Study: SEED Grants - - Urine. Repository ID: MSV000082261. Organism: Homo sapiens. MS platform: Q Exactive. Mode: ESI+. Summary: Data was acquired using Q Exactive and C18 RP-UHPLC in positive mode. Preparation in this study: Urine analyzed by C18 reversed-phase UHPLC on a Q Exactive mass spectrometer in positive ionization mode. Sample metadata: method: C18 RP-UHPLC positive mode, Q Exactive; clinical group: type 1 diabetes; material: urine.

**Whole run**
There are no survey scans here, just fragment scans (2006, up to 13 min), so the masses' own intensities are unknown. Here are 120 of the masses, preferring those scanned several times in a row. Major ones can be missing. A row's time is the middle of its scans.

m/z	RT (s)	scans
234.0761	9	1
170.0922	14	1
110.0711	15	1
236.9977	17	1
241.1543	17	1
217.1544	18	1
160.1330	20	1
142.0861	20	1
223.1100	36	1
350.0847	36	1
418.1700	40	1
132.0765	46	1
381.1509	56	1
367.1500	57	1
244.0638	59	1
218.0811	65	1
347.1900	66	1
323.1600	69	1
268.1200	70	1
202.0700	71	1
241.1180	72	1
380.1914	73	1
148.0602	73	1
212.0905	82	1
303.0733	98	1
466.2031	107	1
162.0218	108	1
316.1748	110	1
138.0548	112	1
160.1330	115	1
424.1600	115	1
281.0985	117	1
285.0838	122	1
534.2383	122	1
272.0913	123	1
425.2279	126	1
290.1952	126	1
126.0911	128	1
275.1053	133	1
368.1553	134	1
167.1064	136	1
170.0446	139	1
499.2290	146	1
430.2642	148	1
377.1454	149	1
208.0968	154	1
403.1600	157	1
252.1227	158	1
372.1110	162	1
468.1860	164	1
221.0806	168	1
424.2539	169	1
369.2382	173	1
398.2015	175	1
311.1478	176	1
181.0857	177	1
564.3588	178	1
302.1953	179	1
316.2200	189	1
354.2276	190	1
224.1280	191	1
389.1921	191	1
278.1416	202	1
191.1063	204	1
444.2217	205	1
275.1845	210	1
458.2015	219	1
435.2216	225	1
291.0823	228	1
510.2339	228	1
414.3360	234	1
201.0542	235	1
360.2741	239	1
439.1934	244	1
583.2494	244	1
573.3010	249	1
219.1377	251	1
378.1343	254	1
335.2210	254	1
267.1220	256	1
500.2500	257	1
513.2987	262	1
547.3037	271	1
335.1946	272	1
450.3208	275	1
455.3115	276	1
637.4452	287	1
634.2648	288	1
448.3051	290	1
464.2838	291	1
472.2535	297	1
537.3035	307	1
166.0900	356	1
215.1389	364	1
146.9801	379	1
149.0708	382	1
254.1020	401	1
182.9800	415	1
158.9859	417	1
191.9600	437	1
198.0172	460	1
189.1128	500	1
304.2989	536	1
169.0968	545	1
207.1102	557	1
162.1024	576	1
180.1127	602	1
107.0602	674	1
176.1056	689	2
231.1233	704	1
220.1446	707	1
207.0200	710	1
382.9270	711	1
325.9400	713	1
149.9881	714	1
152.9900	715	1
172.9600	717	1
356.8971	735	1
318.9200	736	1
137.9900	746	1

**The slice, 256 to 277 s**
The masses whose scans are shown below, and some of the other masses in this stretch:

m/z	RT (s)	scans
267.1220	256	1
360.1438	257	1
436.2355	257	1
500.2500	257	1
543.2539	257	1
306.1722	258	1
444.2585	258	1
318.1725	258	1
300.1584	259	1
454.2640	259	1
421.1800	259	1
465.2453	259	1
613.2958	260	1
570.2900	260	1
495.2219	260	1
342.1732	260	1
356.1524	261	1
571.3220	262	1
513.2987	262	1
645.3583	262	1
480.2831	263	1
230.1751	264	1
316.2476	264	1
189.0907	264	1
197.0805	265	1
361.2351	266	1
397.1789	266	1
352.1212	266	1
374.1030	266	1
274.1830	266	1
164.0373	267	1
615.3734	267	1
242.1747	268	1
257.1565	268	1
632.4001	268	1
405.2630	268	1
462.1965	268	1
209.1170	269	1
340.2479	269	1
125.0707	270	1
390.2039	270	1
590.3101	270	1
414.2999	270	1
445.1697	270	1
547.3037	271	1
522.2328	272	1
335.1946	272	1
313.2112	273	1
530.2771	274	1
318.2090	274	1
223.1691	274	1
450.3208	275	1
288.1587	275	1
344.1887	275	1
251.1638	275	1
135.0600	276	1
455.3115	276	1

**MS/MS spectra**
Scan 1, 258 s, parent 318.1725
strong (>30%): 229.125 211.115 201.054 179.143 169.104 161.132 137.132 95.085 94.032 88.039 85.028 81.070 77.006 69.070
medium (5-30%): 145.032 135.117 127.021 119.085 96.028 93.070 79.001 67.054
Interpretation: C15H28NO4S+; most likely C15H27NO4S as [M+H]+. No structure assigned. Confidence 0.74. Class: Carboxylic acids and derivatives.
Assigned peaks:
67.054 C5H7+
69.070 C5H9+
77.006 C2H5OS+
81.070 C6H9+
85.028 C4H5O2+
88.039 C3H6NO2+
93.070 C7H9+
94.032 C2H8NOS+
95.085 C7H11+
119.085 C9H11+
127.021 C6H7OS+
135.117 C10H15+
137.132 C10H17+
145.032 C6H9O2S+
161.132 C12H17+
169.104 C10H17S+
179.143 C12H19O+
211.115 C12H19OS+
229.125 C12H21O2S+ (C3H7NO2 lost)
Structure candidates for C15H27NO4S [M+H]+, most likely first:
CCCCCCC=CCC(CC(=O)O)SCC(N)C(=O)O (in silico) 0.05
CCCCCCCC1CC(SCC(N)C(=O)O)CC(=O)O1 (in silico) 0.05
other 0.90

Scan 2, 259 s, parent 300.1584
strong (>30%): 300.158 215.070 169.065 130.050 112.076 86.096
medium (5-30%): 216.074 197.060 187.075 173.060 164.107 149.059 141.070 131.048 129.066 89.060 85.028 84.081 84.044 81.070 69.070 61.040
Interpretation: C18H22NO3+; most likely C18H21NO3 as [M+H]+. No structure assigned. Confidence 0.96.
Assigned peaks:
69.070 C5H9+
81.070 C6H9+
84.044 C4H6NO+
84.081 C5H10N+
85.028 C4H5O2+
86.096 C5H12N+
112.076 C6H10NO+
130.050 C5H8NO3+
131.048 C9H7O+
141.070 C11H9+
149.059 C9H9O2+
164.107 C10H14NO+
169.065 C12H9O+
173.060 C11H9O2+
187.075 C12H11O2+
197.060 C13H9O2+
215.070 C13H11O3+ (C5H11N lost)
300.158 C18H22NO3+ precursor
Structure candidates for C18H21NO3 [M+H]+, most likely first:
O=C(C=CC=CC=Cc1ccc(O)c(O)c1)N1CCCCC1 0.45
O=C(CC=CC=Cc1ccc2c(c1)OCO2)N1CCCCC1 0.09
other 0.46

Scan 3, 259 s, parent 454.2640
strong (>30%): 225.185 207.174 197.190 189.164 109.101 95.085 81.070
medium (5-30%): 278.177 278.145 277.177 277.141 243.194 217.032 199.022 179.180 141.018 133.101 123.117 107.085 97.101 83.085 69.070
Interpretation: C20H40NO10+; most likely C20H36O10 as [M+NH4]+. No structure assigned. Confidence 0.96. Class: Fatty Acyls.
Assigned peaks:
69.070 C5H9+
81.070 C6H9+
83.085 C6H11+
95.085 C7H11+
97.101 C7H13+
107.085 C8H11+
109.101 C8H13+
123.117 C9H15+
133.101 C10H13+
141.018 C6H5O4+
179.180 C13H23+
189.164 C14H21+
197.190 C13H25O+
207.174 C14H23O+
225.185 C14H25O2+
243.194 C14H27O3+

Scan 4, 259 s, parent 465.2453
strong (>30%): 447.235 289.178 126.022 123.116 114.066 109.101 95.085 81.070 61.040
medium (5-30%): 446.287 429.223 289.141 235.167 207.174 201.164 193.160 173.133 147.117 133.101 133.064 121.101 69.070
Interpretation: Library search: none. Ranked ion formulas (unconfirmed): C21H33N6O6+ 0.64. The first would be C21H32N6O6 as [M+H]+. Assuming C21H33N6O6+: peaks explained: 447.235 C21H31N6O5+, 429.223 C21H29N6O4+, 289.178 C14H21N6O+, 289.141 C13H17N6O2+, 235.167 C11H19N6+, 207.174 C14H23O+, 201.164 C15H21+, 173.133 C13H17+, 147.117 C11H15+, 133.101 C10H13+, 133.064 C9H9O+, 123.116 C9H15+, 121.101 C9H13+, 114.066 C4H8N3O+, 109.101 C8H13+, 95.085 C7H11+, 81.070 C6H9+, 69.070 C5H9+. Mass differences fit H2O to 447.235.

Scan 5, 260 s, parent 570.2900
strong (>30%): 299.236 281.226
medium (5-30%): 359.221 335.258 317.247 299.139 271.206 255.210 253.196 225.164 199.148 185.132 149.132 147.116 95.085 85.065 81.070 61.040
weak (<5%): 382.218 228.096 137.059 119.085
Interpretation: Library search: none. Ranked ion formulas (unconfirmed): C28H44NO11+ 0.85. Assuming C28H44NO11+: assigned product ions: 359.221 C22H31O4+, 335.258 C21H35O3+, 317.247 C21H33O2+, 299.236 C21H31O+, 281.226 C21H29+, 271.206 C19H27O+, 255.210 C19H27+, 253.196 C19H25+, 225.164 C17H21+, 199.148 C15H19+, 185.132 C14H17+, 149.132 C11H17+, 147.116 C11H15+, 137.059 C8H9O2+, 119.085 C9H11+, 95.085 C7H11+, 85.065 C5H9O+, 81.070 C6H9+.

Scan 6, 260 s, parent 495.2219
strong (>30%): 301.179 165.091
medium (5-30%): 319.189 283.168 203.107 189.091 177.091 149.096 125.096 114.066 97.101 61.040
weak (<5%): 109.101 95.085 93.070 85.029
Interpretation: The ion is C25H35O10+. Confidence 0.94.
Assigned peaks:
85.029 C4H5O2+
93.070 C7H9+
95.085 C7H11+
97.101 C7H13+
109.101 C8H13+
125.096 C8H13O+
149.096 C10H13O+
165.091 C10H13O2+
177.091 C11H13O2+
189.091 C12H13O2+
203.107 C13H15O2+
283.168 C19H23O2+
301.179 C19H25O3+
319.189 C19H27O4+

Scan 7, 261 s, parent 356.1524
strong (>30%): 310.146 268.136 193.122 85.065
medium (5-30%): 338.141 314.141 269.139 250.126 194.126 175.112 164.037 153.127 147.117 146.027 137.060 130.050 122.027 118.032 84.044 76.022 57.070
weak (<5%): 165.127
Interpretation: C17H26NO5S+; most likely C17H25NO5S as [M+H]+. No structure assigned. Confidence 0.91. Class: Carboxylic acids and derivatives.
Assigned peaks:
57.070 C4H9+
76.022 C2H6NS+
84.044 C4H6NO+
85.065 C5H9O+
118.032 C4H8NOS+
122.027 C3H8NO2S+
130.050 C5H8NO3+
137.060 C8H9O2+
146.027 C5H8NO2S+
147.117 C11H15+
153.127 C10H17O+
164.037 C5H10NO3S+
165.127 C11H17O+
175.112 C12H15O+
193.122 C12H17O2+
250.126 C14H20NOS+
268.136 C14H22NO2S+ (C3H4O3 lost)
310.146 C16H24NO3S+ (CH2O2 lost)
314.141 C15H24NO4S+ (C2H2O lost)
338.141 C17H24NO4S+ (H2O lost)
Structure candidates for C17H25NO5S [M+H]+, most likely first:
CCCC=C1OC(=O)C2C(SCC(NC(C)=O)C(=O)O)CCCC12 (in silico) 0.11
other 0.89

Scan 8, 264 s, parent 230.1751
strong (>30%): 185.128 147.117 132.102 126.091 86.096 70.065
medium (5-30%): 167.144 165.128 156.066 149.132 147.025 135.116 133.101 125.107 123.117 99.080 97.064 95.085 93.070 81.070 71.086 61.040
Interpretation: C12H24NO3+; most likely C12H23NO3 as [M+H]+. No structure assigned. Confidence 0.92. Class: Carboxylic acids and derivatives.
Assigned peaks:
70.065 C4H8N+
71.086 C5H11+
81.070 C6H9+
86.096 C5H12N+
93.070 C7H9+
95.085 C7H11+
97.064 C6H9O+
99.080 C6H11O+
123.117 C9H15+
126.091 C7H12NO+
132.102 C6H14NO2+ (C6H10O lost)
133.101 C10H13+
135.116 C10H15+
147.117 C11H15+
149.132 C11H17+
165.128 C11H17O+
167.144 C11H19O+ (CH5NO2 lost)

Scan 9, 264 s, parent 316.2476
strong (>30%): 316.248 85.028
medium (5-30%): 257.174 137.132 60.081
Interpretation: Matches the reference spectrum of CAR 10:0: C17H33NO4, ion [M+H]+. Class: acylcarnitine.
Assigned peaks:
60.081 C3H10N+
85.028 C4H5O2+
257.174 C14H25O4+ (C3H9N lost)
316.248 C17H34NO4+ precursor

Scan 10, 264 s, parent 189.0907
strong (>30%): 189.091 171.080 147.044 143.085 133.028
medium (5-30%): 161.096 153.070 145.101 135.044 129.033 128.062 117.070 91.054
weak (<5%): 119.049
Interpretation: The ion is C12H13O2+. Confidence 1.00.
Assigned peaks:
91.054 C7H7+ (C5H6O2 lost)
117.070 C9H9+ (C3H4O2 lost)
119.049 C8H7O+ (C4H6O lost)
128.062 C10H8+•
129.033 C9H5O+ (C3H8O lost)
133.028 C8H5O2+ (C4H8 lost)
135.044 C8H7O2+ (C4H6 lost)
143.085 C11H11+ (CH2O2 lost)
145.101 C11H13+ (CO2 lost)
147.044 C9H7O2+ (C3H6 lost)
153.070 C12H9+ (2 H2O lost)
161.096 C11H13O+ (CO lost)
171.080 C12H11O+ (H2O lost)
189.091 C12H13O2+ precursor

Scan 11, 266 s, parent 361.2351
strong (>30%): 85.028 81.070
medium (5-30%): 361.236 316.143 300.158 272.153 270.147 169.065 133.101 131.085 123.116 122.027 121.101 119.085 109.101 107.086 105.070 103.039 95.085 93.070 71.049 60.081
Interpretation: Best ion formula, uncertain: C20H34NaO4+. Confidence 0.51.
Assigned peaks:
71.049 C4H7O+
81.070 C6H9+
85.028 C4H5O2+
93.070 C7H9+
95.085 C7H11+
103.039 C4H7O3+
105.070 C8H9+
107.086 C8H11+
109.101 C8H13+
119.085 C9H11+
121.101 C9H13+
123.116 C9H15+
131.085 C10H11+
133.101 C10H13+
361.236 C20H34NaO4+ precursor

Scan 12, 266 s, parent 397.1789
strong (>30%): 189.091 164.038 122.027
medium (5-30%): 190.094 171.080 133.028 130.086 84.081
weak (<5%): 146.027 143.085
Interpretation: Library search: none. Ranked ion formulas (unconfirmed): C19H29N2O5S+ 0.60. The first would be C19H28N2O5S as [M+H]+. Assuming C19H29N2O5S+: assigned product ions: 189.091 C12H13O2+, 171.080 C12H11O+, 164.038 C5H10NO3S+, 146.027 C5H8NO2S+, 143.085 C11H11+, 133.028 C8H5O2+, 130.086 C6H12NO2+, 122.027 C3H8NO2S+, 84.081 C5H10N+.

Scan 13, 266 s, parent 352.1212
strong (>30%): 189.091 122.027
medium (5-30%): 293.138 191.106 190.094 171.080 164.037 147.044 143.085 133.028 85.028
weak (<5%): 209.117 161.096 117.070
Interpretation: Best ion formula, uncertain: C17H22NO5S+. Confidence 0.76.
Assigned peaks:
85.028 C4H5O2+
117.070 C9H9+
122.027 C3H8NO2S+
133.028 C8H5O2+
143.085 C11H11+
147.044 C9H7O2+
161.096 C11H13O+
164.037 C5H10NO3S+
171.080 C12H11O+
189.091 C12H13O2+
191.106 C12H15O2+
209.117 C12H17O3+
293.138 C16H21O5+ (CHNS lost)

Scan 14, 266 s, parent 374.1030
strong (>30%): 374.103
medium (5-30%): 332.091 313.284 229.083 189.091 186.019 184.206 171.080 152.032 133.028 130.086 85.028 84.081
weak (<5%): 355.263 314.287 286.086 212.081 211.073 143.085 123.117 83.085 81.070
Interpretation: Best ion formula, uncertain: C17H21NNaO5S+. This ion alone may not settle the call. Confidence 0.75.
Assigned peaks:
81.070 C6H9+
83.085 C6H11+
84.081 C5H10N+
85.028 C4H5O2+
123.117 C9H15+
130.086 C6H12NO2+
133.028 C8H5O2+
143.085 C11H11+
152.032 C5H7NNaO3+
186.019 C5H9NNaO3S+
189.091 C12H13O2+
211.073 C12H12NaO2+
212.081 C12H13NaO2+•
229.083 C12H14NaO3+
286.086 C14H17NNaO2S+ (C3H4O3 lost)
332.091 C15H19NNaO4S+ (C2H2O lost)
374.103 C17H21NNaO5S+ precursor

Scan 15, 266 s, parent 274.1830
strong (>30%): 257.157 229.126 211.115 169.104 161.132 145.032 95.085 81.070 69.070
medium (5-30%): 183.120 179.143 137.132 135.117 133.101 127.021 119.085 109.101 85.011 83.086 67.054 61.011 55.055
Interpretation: The ion is C14H28NO2S+. Confidence 0.93.
Assigned peaks:
55.055 C4H7+
61.011 C2H5S+
67.054 C5H7+
69.070 C5H9+
81.070 C6H9+
83.086 C6H11+
85.011 C4H5S+
95.085 C7H11+
109.101 C8H13+
119.085 C9H11+
127.021 C6H7OS+
133.101 C10H13+
135.117 C10H15+
137.132 C10H17+
145.032 C6H9O2S+
161.132 C12H17+
169.104 C10H17S+
179.143 C12H19O+
183.120 C11H19S+ (C3H9NO2 lost)
211.115 C12H19OS+
229.126 C12H21O2S+ (C2H7N lost)
257.157 C14H25O2S+ (NH3 lost)

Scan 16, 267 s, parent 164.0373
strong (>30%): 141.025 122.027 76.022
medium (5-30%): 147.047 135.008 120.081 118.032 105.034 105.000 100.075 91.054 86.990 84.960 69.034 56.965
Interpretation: C5H10NO3S+; most likely C5H9NO3S as [M+H]+. No structure assigned. Confidence 0.96.
Assigned peaks:
69.034 C4H5O+ (CH5NO2S lost)
76.022 C2H6NS+ (C3H4O3 lost)
86.990 C3H3OS+ (C2H7NO2 lost)
100.075 C5H10NO+ (O2S lost)
105.000 C3H5O2S+ (C2H5NO lost)
118.032 C4H8NOS+ (CH2O2 lost)
122.027 C3H8NO2S+ (C2H2O lost)
Structure candidates for C5H9NO3S [M+H]+, most likely first:
N-acetyl-l-cysteine, CC(=O)NC(CS)C(=O)O 0.21
S-Acetyl-Cysteine, CC(=O)SCC(N)C(=O)O 0.07
other 0.72

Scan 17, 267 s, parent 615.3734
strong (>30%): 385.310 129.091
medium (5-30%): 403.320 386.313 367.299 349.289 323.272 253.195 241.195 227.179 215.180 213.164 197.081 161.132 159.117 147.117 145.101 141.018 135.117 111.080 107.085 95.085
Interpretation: C32H55O11+; most likely C32H54O11 as [M+H]+. No structure assigned. Confidence 0.93. Class: Steroids and steroid derivatives.
Assigned peaks:
95.085 C7H11+
107.085 C8H11+
111.080 C7H11O+
129.091 C7H13O2+
135.117 C10H15+
141.018 C6H5O4+
145.101 C11H13+
147.117 C11H15+
159.117 C12H15+
161.132 C12H17+
197.081 C10H13O4+
213.164 C16H21+
215.180 C16H23+
227.179 C17H23+
241.195 C18H25+
253.195 C19H25+
323.272 C24H35+
385.310 C26H41O2+
403.320 C26H43O3+

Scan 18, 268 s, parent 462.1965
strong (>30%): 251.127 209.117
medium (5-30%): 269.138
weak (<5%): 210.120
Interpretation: C20H32NO11+; most likely C20H28O11 as [M+NH4]+. No structure assigned. Confidence 0.99.
Assigned peaks:
209.117 C12H17O3+
251.127 C14H19O4+
269.138 C14H21O5+

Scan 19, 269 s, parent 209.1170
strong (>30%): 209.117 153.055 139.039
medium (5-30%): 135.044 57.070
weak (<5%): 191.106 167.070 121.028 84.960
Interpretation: The ion is C12H17O3+. Confidence 1.00.
Assigned peaks:
57.070 C4H9+
121.028 C7H5O2+ (C5H12O lost)
135.044 C8H7O2+ (C4H10O lost)
139.039 C7H7O3+ (C5H10 lost)
153.055 C8H9O3+ (C4H8 lost)
167.070 C9H11O3+ (C3H6 lost)
191.106 C12H15O2+ (H2O lost)
209.117 C12H17O3+ precursor

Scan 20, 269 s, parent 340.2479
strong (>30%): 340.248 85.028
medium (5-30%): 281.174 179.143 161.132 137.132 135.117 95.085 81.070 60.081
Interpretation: Lipid: CAR 12:2 (C19H33NO4, [M+H]+).
Assigned peaks:
60.081 C3H10N+
81.070 C6H9+
85.028 C4H5O2+
95.085 C7H11+
135.117 C10H15+
137.132 C10H17+
161.132 C12H17+
179.143 C12H19O+
281.174 C16H25O4+ (C3H9N lost)
340.248 C19H34NO4+ precursor

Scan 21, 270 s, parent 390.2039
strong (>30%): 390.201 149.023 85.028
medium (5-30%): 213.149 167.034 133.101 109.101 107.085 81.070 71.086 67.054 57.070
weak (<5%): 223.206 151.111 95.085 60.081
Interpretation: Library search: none. No formula scored well. Small ions: 133.101 C10H13+, 109.101 C8H13+, 107.085 C8H11+, 85.028 C4H5O2+, 81.070 C6H9+, 71.086 C5H11+, 67.054 C5H7+, 57.070 C4H9+.

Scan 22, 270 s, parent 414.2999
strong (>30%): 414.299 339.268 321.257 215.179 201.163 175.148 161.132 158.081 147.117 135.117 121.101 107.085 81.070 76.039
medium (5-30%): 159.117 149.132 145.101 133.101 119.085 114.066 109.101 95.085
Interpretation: The ion is C26H40NO3+. Confidence 1.00. Class: Steroids and steroid derivatives. May be an in-source fragment.
Assigned peaks:
76.039 C2H6NO2+
81.070 C6H9+
95.085 C7H11+
107.085 C8H11+
109.101 C8H13+
119.085 C9H11+
121.101 C9H13+
133.101 C10H13+
135.117 C10H15+
145.101 C11H13+
147.117 C11H15+
149.132 C11H17+
158.081 C7H12NO3+
159.117 C12H15+
161.132 C12H17+
175.148 C13H19+
201.163 C15H21+
215.179 C16H23+
321.257 C24H33+ (C2H7NO3 lost)
339.268 C24H35O+ (C2H5NO2 lost)
414.299 C26H40NO3+ precursor

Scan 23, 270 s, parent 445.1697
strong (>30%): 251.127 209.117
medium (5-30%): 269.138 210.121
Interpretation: Appears at about the same time as scan 18, and together they fit one molecule, C20H28O11, as [M+NH4]+ there and [M+H]+ here. That would make the ion C20H29O11+.
Assigned peaks:
209.117 C12H17O3+
251.127 C14H19O4+
269.138 C14H21O5+
Structure candidates for C20H28O11 [M+H]+, most likely first:
CCCCCc1oc(CCC(=O)OC2OC(C(=O)O)C(O)C(O)C2O)c(C(=O)O)c1C (in silico) 0.11
other 0.89

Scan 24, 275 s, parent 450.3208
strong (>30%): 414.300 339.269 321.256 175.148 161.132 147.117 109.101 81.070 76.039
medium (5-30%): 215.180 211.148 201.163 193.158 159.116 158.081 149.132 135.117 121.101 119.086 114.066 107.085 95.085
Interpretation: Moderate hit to Glycoursodeoxycholic acid, CC(CCC(=O)NCC(=O)O)C1CCC2C3C(O)CC4CC(O)CCC4(C)C3CCC12C; C26H43NO5 as [M+H]+. The formula is firmer than the structure. The isomer glycodeoxycholic acid (CC(CCC(=O)NCC(=O)O)C1CCC2C3CCC4CC(O)CCC4(C)C3CC(O)C12C) fits about as well. Class: Steroids and steroid derivatives.
Assigned peaks:
76.039 C2H6NO2+
81.070 C6H9+
95.085 C7H11+
107.085 C8H11+
109.101 C8H13+
119.086 C9H11+
121.101 C9H13+
135.117 C10H15+
147.117 C11H15+
149.132 C11H17+
158.081 C7H12NO3+
159.116 C12H15+
161.132 C12H17+
175.148 C13H19+
201.163 C15H21+
211.148 C16H19+
215.180 C16H23+
339.269 C24H35O+
414.300 C26H40NO3+ (2 H2O lost)

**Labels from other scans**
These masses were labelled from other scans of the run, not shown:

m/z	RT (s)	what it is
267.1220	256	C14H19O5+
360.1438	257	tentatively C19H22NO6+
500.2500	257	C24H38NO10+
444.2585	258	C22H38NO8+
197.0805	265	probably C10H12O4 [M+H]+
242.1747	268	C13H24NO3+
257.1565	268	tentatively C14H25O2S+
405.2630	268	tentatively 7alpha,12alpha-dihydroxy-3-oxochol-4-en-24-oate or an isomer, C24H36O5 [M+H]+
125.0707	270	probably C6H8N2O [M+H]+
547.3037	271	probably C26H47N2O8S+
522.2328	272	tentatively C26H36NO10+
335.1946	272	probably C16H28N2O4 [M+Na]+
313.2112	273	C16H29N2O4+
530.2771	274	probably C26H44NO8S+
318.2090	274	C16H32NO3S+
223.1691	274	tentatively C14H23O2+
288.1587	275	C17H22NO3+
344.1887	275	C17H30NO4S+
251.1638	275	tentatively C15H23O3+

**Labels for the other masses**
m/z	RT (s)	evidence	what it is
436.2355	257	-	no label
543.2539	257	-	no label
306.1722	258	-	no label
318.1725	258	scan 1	probably C15H27NO4S [M+H]+
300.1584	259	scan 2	probably C18H21NO3 [M+H]+
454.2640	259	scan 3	probably C20H36O10 [M+NH4]+
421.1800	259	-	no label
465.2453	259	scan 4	no label
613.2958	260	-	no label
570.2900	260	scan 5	no label
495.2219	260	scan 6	C25H35O10+
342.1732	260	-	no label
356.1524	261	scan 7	probably C17H25NO5S [M+H]+
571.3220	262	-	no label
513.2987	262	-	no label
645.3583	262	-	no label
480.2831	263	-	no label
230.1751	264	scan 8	probably C12H23NO3 [M+H]+
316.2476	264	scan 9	putatively CAR 10:0, C17H33NO4 [M+H]+
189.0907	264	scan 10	C12H13O2+
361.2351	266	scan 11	tentatively C20H34NaO4+
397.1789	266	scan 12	no label
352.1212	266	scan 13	tentatively C17H22NO5S+
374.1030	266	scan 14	tentatively C17H21NNaO5S+
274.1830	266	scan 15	C14H28NO2S+
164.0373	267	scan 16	probably C5H9NO3S [M+H]+
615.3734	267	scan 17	probably C32H54O11 [M+H]+
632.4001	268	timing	probably [M+NH4]+ of the molecule that gives 615.3734 (C32H54O11)
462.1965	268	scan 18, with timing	probably [M+NH4]+ of the molecule that gives 445.1697 (C20H28O11)
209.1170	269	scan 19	C12H17O3+
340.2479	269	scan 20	CAR 12:2, C19H33NO4 [M+H]+
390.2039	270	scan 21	no label
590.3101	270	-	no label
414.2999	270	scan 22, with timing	probably [M+H-2H2O]+ of the molecule that gives 450.3208 (tentatively Glycoursodeoxycholic acid or an isomer)
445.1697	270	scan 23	probably C20H28O11 [M+H]+
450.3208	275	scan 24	tentatively Glycoursodeoxycholic acid or an isomer, C26H43NO5 [M+H]+
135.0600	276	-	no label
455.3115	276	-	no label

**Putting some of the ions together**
- At 267 s, 2 masses probably come from one molecule, C32H54O11: 615.3734 [M+H]+ and 632.4001 [M+NH4]+.
- At 270 s, 2 masses probably come from one molecule, C20H28O11: 445.1697 [M+H]+ and 462.1965 [M+NH4]+.
- At 275 s, 2 masses probably come from one molecule, tentatively Glycoursodeoxycholic acid or an isomer (C26H43NO5): 450.3208 [M+H]+ and 414.2999 [M+H-2H2O]+.